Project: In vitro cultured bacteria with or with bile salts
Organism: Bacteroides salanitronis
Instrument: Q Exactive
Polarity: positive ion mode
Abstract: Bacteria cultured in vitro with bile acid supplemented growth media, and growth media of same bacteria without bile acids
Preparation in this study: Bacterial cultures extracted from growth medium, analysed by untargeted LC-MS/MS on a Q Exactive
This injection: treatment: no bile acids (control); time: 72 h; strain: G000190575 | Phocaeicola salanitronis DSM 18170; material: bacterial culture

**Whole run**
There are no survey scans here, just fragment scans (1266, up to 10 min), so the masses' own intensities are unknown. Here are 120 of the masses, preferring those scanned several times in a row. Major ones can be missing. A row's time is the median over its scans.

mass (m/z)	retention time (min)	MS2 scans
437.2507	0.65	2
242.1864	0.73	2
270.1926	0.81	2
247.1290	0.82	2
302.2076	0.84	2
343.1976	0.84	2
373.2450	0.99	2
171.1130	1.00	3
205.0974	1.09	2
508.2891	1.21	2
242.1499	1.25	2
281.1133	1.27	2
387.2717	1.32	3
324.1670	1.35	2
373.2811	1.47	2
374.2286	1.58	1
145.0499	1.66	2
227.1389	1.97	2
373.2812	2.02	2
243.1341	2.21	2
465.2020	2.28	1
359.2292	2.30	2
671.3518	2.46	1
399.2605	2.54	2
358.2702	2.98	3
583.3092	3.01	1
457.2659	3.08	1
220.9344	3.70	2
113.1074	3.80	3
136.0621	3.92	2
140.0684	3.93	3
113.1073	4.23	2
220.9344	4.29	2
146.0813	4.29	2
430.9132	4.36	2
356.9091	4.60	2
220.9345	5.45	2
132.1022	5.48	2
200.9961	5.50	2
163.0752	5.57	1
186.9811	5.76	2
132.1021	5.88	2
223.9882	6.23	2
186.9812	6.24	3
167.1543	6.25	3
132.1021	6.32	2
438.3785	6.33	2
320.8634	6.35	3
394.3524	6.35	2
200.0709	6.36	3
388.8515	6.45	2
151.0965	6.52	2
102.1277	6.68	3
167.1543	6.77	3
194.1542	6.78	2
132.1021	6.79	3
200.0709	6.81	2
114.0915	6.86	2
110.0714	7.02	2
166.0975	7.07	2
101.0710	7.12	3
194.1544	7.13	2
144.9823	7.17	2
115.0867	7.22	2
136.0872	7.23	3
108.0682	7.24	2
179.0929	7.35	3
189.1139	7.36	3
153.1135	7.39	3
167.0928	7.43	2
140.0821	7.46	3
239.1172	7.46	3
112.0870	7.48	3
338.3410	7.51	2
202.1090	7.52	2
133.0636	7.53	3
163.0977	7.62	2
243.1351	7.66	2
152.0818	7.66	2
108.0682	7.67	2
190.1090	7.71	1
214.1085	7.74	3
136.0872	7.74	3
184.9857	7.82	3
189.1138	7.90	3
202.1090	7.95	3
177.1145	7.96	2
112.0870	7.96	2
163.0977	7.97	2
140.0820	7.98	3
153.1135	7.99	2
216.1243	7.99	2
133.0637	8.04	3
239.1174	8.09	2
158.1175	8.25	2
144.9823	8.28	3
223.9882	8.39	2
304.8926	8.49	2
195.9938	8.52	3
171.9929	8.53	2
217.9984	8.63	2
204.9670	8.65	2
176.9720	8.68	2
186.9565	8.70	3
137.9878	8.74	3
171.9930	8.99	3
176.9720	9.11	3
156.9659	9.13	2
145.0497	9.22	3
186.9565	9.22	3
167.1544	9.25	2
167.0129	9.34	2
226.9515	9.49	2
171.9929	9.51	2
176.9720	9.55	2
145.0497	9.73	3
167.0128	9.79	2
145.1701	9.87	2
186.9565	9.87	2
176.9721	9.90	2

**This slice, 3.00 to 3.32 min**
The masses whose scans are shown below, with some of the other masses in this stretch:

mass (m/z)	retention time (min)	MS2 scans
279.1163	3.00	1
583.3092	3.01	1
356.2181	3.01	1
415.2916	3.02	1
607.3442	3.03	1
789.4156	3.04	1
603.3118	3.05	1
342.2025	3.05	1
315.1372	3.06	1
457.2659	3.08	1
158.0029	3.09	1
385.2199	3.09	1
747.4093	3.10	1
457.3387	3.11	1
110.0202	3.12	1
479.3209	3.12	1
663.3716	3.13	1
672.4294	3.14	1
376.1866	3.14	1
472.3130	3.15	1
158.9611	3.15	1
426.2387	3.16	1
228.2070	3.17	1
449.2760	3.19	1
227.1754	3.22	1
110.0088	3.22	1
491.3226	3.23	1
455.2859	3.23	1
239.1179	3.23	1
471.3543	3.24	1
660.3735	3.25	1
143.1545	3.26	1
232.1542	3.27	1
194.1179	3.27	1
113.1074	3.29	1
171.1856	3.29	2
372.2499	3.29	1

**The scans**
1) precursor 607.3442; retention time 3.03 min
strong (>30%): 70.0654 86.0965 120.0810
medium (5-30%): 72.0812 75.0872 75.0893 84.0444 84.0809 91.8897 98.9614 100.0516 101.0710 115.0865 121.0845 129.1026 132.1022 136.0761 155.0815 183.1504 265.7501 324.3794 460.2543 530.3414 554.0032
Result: Ion C27H48N6NaO8+, likely [M+Na]+ of C27H48N6O8; structure open. Another ion of the same compound would help confirm this. Estimated probability 0.83.
Annotated peaks: 70.0654 C4H8N+ | 72.0812 C4H10N+ | 84.0444 C4H6NO+ | 84.0809 C5H10N+ | 86.0965 C5H12N+ | 101.0710 C4H9N2O+ | 115.0865 C5H11N2O+ | 120.0810 C8H10N+ | 129.1026 C6H13N2O+ | 132.1022 C6H14NO2+ | 136.0761 C8H10NO+ | 155.0815 C7H11N2O2+ | 183.1504 C10H19N2O+ | 460.2543 C21H35N5NaO5+

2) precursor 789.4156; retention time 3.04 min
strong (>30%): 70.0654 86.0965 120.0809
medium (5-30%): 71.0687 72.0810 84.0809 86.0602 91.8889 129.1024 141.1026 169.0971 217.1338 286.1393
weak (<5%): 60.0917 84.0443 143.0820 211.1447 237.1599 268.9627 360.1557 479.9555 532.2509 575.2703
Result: Tentative composition C37H57N8O11+. Estimated probability 0.58.
Annotated peaks: 70.0654 C4H8N+ | 72.0810 C4H10N+ | 84.0809 C5H10N+ | 86.0602 C4H8NO+ | 86.0965 C5H12N+ | 120.0809 C8H10N+ | 129.1024 C6H13N2O+ | 141.1026 C7H13N2O+ | 143.0820 C6H11N2O2+ | 169.0971 C8H13N2O2+ | 217.1338 C13H17N2O+ | 237.1599 C13H21N2O2+ | 286.1393 C12H20N3O5+

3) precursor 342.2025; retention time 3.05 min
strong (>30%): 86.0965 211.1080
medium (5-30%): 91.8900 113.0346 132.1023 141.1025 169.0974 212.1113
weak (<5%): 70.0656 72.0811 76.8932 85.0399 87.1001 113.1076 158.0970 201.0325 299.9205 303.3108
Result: Tentative composition C16H28N3O5+. Estimated probability 0.82.
Annotated peaks: 86.0965 C5H12N+ | 113.0346 C4H5N2O2+ | 132.1023 C6H14NO2+ | 141.1025 C7H13N2O+ | 169.0974 C8H13N2O2+ | 211.1080 C10H15N2O3+

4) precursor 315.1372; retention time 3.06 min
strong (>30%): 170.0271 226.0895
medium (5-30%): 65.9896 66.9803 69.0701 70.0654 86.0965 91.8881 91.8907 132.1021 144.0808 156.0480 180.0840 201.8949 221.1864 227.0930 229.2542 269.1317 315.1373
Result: Candidate ion formulas, none certain: C14H23N2O4S+, score 0.64. The first would be C14H22N2O4S as [M+H]+. Assuming C14H23N2O4S+: fragments: 269.1317 C13H21N2O2S+, 226.0895 C11H16NO2S+, 180.0840 C10H14NS+, 170.0271 C7H8NO2S+, 156.0480 C7H10NOS+, 144.0808 C10H10N+, 132.1021 C6H14NO2+, 86.0965 C5H12N+, 70.0654 C4H8N+, 69.0701 C5H9+. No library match.

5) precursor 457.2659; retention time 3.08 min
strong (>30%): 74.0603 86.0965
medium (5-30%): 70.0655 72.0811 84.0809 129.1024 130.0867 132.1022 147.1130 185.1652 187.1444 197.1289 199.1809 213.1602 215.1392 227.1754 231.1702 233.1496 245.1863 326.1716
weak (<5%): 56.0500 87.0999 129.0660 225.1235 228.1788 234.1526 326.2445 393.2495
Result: Ion C21H37N4O7+, likely [M+H]+ of C21H36N4O7; structure open. Estimated probability 0.86.
Annotated peaks: 70.0655 C4H8N+ | 72.0811 C4H10N+ | 74.0603 C3H8NO+ | 84.0809 C5H10N+ | 86.0965 C5H12N+ | 129.0660 C5H9N2O2+ | 129.1024 C6H13N2O+ | 130.0867 C6H12NO2+ | 132.1022 C6H14NO2+ | 147.1130 C6H15N2O2+ | 185.1652 C10H21N2O+ | 187.1444 C9H19N2O2+ | 197.1289 C10H17N2O2+ | 199.1809 C11H23N2O+ | 213.1602 C11H21N2O2+ | 215.1392 C10H19N2O3+ | 227.1754 C12H23N2O2+ | 231.1702 C11H23N2O3+ | 233.1496 C10H21N2O4+ | 245.1863 C12H25N2O3+ | 326.1716 C15H24N3O5+

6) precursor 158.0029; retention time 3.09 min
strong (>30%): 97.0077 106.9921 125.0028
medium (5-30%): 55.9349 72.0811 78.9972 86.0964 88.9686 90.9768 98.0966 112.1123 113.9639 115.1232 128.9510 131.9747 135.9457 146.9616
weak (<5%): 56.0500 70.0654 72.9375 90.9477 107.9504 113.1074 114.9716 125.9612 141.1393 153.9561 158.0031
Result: Formula: undetermined. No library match.

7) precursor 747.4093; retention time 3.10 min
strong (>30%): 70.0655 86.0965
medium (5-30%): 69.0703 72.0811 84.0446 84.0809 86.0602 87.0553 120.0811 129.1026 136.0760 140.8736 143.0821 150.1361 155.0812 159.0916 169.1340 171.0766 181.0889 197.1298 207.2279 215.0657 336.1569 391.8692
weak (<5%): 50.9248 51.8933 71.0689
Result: Low-mass fragments fit 171.0766 C7H11N2O3+, 169.1340 C9H17N2O+, 159.0916 C10H11N2+, 136.0760 C8H10NO+, 129.1026 C6H13N2O+, 120.0811 C8H10N+, 87.0553 C3H7N2O+, 86.0965 C5H12N+, 86.0602 C4H8NO+, 84.0809 C5H10N+, 84.0446 C4H6NO+, 72.0811 C4H10N+, 70.0655 C4H8N+, 69.0703 C5H9+. Often a marker: 120.0811 (phenylalanine immonium), 86.0965 (leucine or isoleucine immonium), 70.0655 (proline immonium); isomers are possible. Formula: undetermined. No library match.

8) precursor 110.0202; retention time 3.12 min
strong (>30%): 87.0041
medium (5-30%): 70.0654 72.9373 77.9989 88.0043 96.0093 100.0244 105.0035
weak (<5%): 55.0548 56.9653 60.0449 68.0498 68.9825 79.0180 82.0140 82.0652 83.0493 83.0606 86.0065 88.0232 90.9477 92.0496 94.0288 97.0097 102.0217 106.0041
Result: Likely inorganic or metal-containing ion. Estimated probability 0.91.

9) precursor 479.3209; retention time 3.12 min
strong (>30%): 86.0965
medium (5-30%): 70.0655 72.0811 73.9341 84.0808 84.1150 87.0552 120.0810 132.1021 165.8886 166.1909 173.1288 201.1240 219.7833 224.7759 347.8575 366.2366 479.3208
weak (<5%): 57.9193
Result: Tentative composition C23H44N4NaO5+. Estimated probability 0.51.
Annotated peaks: 70.0655 C4H8N+ | 72.0811 C4H10N+ | 84.0808 C5H10N+ | 86.0965 C5H12N+ | 87.0552 C3H7N2O+ | 120.0810 C8H10N+ | 132.1021 C6H14NO2+ | 173.1288 C8H17N2O2+ | 201.1240 C9H17N2O3+ | 366.2366 C17H33N3NaO4+ | 479.3208 C23H44N4NaO5+ (precursor)

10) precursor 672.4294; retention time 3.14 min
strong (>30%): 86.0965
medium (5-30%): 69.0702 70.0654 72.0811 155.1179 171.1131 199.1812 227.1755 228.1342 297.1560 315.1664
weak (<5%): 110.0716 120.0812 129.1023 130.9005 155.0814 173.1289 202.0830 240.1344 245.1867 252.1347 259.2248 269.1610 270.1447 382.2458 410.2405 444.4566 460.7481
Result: Tentative composition C31H58N7O9+. Estimated probability 0.83.
Annotated peaks: 69.0702 C5H9+ | 70.0654 C4H8N+ | 72.0811 C4H10N+ | 86.0965 C5H12N+ | 129.1023 C6H13N2O+ | 155.0814 C7H11N2O2+ | 155.1179 C8H15N2O+ | 171.1131 C8H15N2O2+ | 199.1812 C11H23N2O+ | 227.1755 C12H23N2O2+ | 228.1342 C10H18N3O3+ | 240.1344 C11H18N3O3+ | 245.1867 C12H25N2O3+ | 252.1347 C12H18N3O3+ | 270.1447 C12H20N3O4+

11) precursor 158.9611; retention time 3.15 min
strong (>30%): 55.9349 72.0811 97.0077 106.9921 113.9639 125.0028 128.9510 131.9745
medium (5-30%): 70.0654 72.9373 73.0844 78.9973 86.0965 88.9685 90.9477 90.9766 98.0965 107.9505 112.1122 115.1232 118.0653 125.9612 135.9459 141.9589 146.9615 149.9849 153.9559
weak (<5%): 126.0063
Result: Likely inorganic or metal-containing ion. Estimated probability 0.80.

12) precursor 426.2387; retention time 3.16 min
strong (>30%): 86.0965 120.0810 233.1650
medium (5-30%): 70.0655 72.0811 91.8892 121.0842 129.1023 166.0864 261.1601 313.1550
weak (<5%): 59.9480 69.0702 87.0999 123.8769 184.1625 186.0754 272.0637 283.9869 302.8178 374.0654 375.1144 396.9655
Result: Ion C24H32N3O4+, likely [M+H]+ of C24H31N3O4; structure open. Estimated probability 0.96.
Annotated peaks: 69.0702 C5H9+ | 70.0655 C4H8N+ | 72.0811 C4H10N+ | 86.0965 C5H12N+ | 120.0810 C8H10N+ | 129.1023 C6H13N2O+ | 166.0864 C9H12NO2+ | 186.0754 C8H12NO4+ | 233.1650 C14H21N2O+ | 261.1601 C15H21N2O2+ | 313.1550 C18H21N2O3+
Chance of each structure for C24H31N3O4 [M+H]+: Phe-Leu-Phe, CC(C)CC(NC(=O)C(N)Cc1ccccc1)C(=O)NC(Cc1ccccc1)C(=O)O: 25% | Leu-Phe-Phe, CC(C)CC(N)C(=O)NC(Cc1ccccc1)C(=O)NC(Cc1ccccc1)C(=O)O: 14% | Phe-Phe-Leu, CC(C)CC(NC(=O)C(Cc1ccccc1)NC(=O)C(N)Cc1ccccc1)C(=O)O: 4% | Phe-Ile-Phe, CCC(C)C(NC(=O)C(N)Cc1ccccc1)C(=O)NC(Cc1ccccc1)C(=O)O: 3% | other: 54%

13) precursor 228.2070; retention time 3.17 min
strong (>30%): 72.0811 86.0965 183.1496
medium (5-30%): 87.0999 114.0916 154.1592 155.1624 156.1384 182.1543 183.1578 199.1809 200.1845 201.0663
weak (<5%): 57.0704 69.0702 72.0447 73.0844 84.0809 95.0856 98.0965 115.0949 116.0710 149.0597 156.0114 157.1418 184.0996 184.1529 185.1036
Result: Ion formula C12H26N3O+; adduct and structure open. A better scan would help confirm this. Estimated probability 0.94.
Annotated peaks: 69.0702 C5H9+ | 72.0811 C4H10N+ | 86.0965 C5H12N+ | 114.0916 C6H12NO+ | 154.1592 C10H20N+ (loss of C2H6N2O) | 156.1384 C9H18NO+ (loss of C3H8N2) | 182.1543 C11H20NO+ (loss of CH6N2) | 183.1496 C10H19N2O+ (loss of C2H7N) | 199.1809 C11H23N2O+ (loss of CH3N)

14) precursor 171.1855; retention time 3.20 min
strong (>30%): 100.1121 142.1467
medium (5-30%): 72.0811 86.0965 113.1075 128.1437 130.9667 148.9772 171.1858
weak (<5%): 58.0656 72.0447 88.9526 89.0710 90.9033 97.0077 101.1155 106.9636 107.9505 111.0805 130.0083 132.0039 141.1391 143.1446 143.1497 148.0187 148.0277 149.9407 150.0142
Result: Ion C10H23N2+, likely [M+H]+ of C10H22N2; structure open. Estimated probability 0.89.
Annotated peaks: 72.0811 C4H10N+ (loss of C6H13N) | 86.0965 C5H12N+ (loss of C5H11N) | 100.1121 C6H14N+ (loss of C4H9N) | 113.1075 C6H13N2+ (loss of C4H10) | 128.1437 C8H18N+ (loss of C2H5N) | 171.1858 C10H23N2+ (precursor)
Chance of each structure for C10H22N2 [M+H]+: N,N,N',N'-tetraethylethene-1,2-diamine, CCN(C=CN(CC)CC)CC: 17% | other: 83%

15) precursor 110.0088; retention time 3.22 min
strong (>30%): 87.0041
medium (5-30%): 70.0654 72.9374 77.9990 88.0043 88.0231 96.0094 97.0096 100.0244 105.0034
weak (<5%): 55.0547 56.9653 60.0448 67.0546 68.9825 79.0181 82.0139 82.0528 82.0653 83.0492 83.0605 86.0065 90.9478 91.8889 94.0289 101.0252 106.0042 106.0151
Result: Reads as magnesium adduct ion (MgC3H4NO2+). Estimated probability 0.94.

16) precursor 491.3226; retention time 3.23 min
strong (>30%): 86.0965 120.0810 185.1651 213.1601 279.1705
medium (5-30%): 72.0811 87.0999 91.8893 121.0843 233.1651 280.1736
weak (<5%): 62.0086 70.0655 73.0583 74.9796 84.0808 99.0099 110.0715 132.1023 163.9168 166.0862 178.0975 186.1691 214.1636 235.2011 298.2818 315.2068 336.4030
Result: [M+H]+ of C26H42N4O5; a weak lead is CC(C)CC(N)C(=O)NC(CC(C)C)C(=O)NC(C(=O)NC(Cc1ccccc1)C(=O)O)C(C)C or something close to it. Estimated probability 0.53.
Annotated peaks: 70.0655 C4H8N+ | 72.0811 C4H10N+ | 86.0965 C5H12N+ | 120.0810 C8H10N+ | 132.1023 C6H14NO2+ | 185.1651 C10H21N2O+ | 213.1601 C11H21N2O2+ | 233.1651 C14H21N2O+ | 279.1705 C15H23N2O3+ | 315.2068 C19H27N2O2+

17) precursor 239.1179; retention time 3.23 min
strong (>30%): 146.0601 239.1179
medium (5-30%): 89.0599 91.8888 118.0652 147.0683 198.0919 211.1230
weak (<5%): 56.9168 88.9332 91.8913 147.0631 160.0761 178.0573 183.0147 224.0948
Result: Reads as calcium adduct ion (CaC9H19N4O+). Estimated probability 0.51.

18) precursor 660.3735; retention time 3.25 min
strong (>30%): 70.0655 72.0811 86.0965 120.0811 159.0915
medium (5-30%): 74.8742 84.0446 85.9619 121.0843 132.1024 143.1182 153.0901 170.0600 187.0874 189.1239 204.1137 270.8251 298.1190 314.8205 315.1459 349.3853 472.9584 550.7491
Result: Ion C32H50N7O8+, likely [M+H]+ of C32H49N7O8; structure open. Estimated probability 0.90.
Annotated peaks: 70.0655 C4H8N+ | 72.0811 C4H10N+ | 84.0446 C4H6NO+ | 86.0965 C5H12N+ | 120.0811 C8H10N+ | 132.1024 C6H14NO2+ | 143.1182 C7H15N2O+ | 159.0915 C10H11N2+ | 170.0600 C11H8NO+ | 187.0874 C11H11N2O+ | 189.1239 C8H17N2O3+ | 204.1137 C11H14N3O+ | 298.1190 C16H16N3O3+

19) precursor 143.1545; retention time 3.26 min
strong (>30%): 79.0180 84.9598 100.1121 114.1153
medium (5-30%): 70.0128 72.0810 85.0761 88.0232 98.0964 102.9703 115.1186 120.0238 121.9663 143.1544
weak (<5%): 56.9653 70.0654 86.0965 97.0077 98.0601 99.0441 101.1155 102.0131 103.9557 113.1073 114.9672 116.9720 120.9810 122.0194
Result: Ion C8H19N2+, likely [M+H]+ of C8H18N2; structure open. Estimated probability 0.74.
Annotated peaks: 72.0810 C4H10N+ (loss of C4H9N) | 85.0761 C4H9N2+ (loss of C4H10) | 98.0964 C6H12N+ (loss of C2H7N) | 100.1121 C6H14N+ (loss of C2H5N) | 143.1544 C8H19N2+ (precursor)

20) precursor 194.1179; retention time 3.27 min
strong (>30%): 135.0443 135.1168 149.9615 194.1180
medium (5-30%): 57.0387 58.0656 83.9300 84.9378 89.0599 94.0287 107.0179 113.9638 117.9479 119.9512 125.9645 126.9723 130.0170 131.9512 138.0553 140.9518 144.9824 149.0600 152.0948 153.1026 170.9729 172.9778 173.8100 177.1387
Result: Ion C11H16NO2+, likely [M+H]+ of C11H15NO2; structure open.

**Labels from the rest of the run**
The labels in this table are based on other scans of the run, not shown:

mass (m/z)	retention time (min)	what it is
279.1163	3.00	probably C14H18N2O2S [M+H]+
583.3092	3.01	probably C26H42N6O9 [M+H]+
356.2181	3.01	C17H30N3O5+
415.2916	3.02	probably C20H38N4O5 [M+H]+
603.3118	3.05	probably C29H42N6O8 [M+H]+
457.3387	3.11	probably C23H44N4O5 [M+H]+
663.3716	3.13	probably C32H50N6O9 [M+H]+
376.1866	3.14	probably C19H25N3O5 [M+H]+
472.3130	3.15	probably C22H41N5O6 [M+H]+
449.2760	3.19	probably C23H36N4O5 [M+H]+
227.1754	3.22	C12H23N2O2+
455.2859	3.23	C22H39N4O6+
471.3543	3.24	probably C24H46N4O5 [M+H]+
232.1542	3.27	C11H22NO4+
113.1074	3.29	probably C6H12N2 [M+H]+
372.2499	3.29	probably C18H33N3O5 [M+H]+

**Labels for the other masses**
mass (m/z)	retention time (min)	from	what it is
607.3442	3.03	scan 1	probably C27H48N6O8 [M+Na]+
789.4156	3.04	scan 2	tentatively C37H57N8O11+
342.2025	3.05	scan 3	tentatively C16H28N3O5+
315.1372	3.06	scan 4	not assigned
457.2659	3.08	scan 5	probably C21H36N4O7 [M+H]+
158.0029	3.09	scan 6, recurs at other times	not assigned (perhaps background, or a peak's tail)
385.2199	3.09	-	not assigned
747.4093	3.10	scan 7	not assigned
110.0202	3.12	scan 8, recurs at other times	probably an inorganic or metal-containing ion (perhaps background, or a peak's tail)
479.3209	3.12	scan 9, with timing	probably [M+Na]+ of the molecule that gives 457.3387 (C23H44N4O5)
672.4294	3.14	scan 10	tentatively C31H58N7O9+
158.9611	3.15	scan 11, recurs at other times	probably an inorganic or metal-containing ion (perhaps background, or a peak's tail)
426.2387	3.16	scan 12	probably C24H31N3O4 [M+H]+
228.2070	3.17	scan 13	probably C12H26N3O+
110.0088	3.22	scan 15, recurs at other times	probably a magnesium adduct ion (perhaps background, or a peak's tail)
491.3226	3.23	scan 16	tentatively CC(C)CC(N)C(=O)NC(CC(C)C)C(=O)NC(C(=O)NC(Cc1ccccc1)C(=O)O)C(C)C or an isomer, C26H42N4O5 [M+H]+
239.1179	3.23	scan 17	probably a calcium adduct ion
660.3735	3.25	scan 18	probably C32H49N7O8 [M+H]+
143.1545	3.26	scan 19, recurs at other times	probably C8H18N2 [M+H]+ (perhaps background, or a peak's tail)
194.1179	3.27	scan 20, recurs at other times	probably C11H15NO2 [M+H]+ (perhaps background, or a peak's tail)
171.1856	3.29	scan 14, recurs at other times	probably C10H22N2 [M+H]+ (perhaps background, or a peak's tail)

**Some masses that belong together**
- At 3.11 min, 2 masses probably come from one molecule, C23H44N4O5: 457.3387 [M+H]+ and 479.3209 [M+Na]+.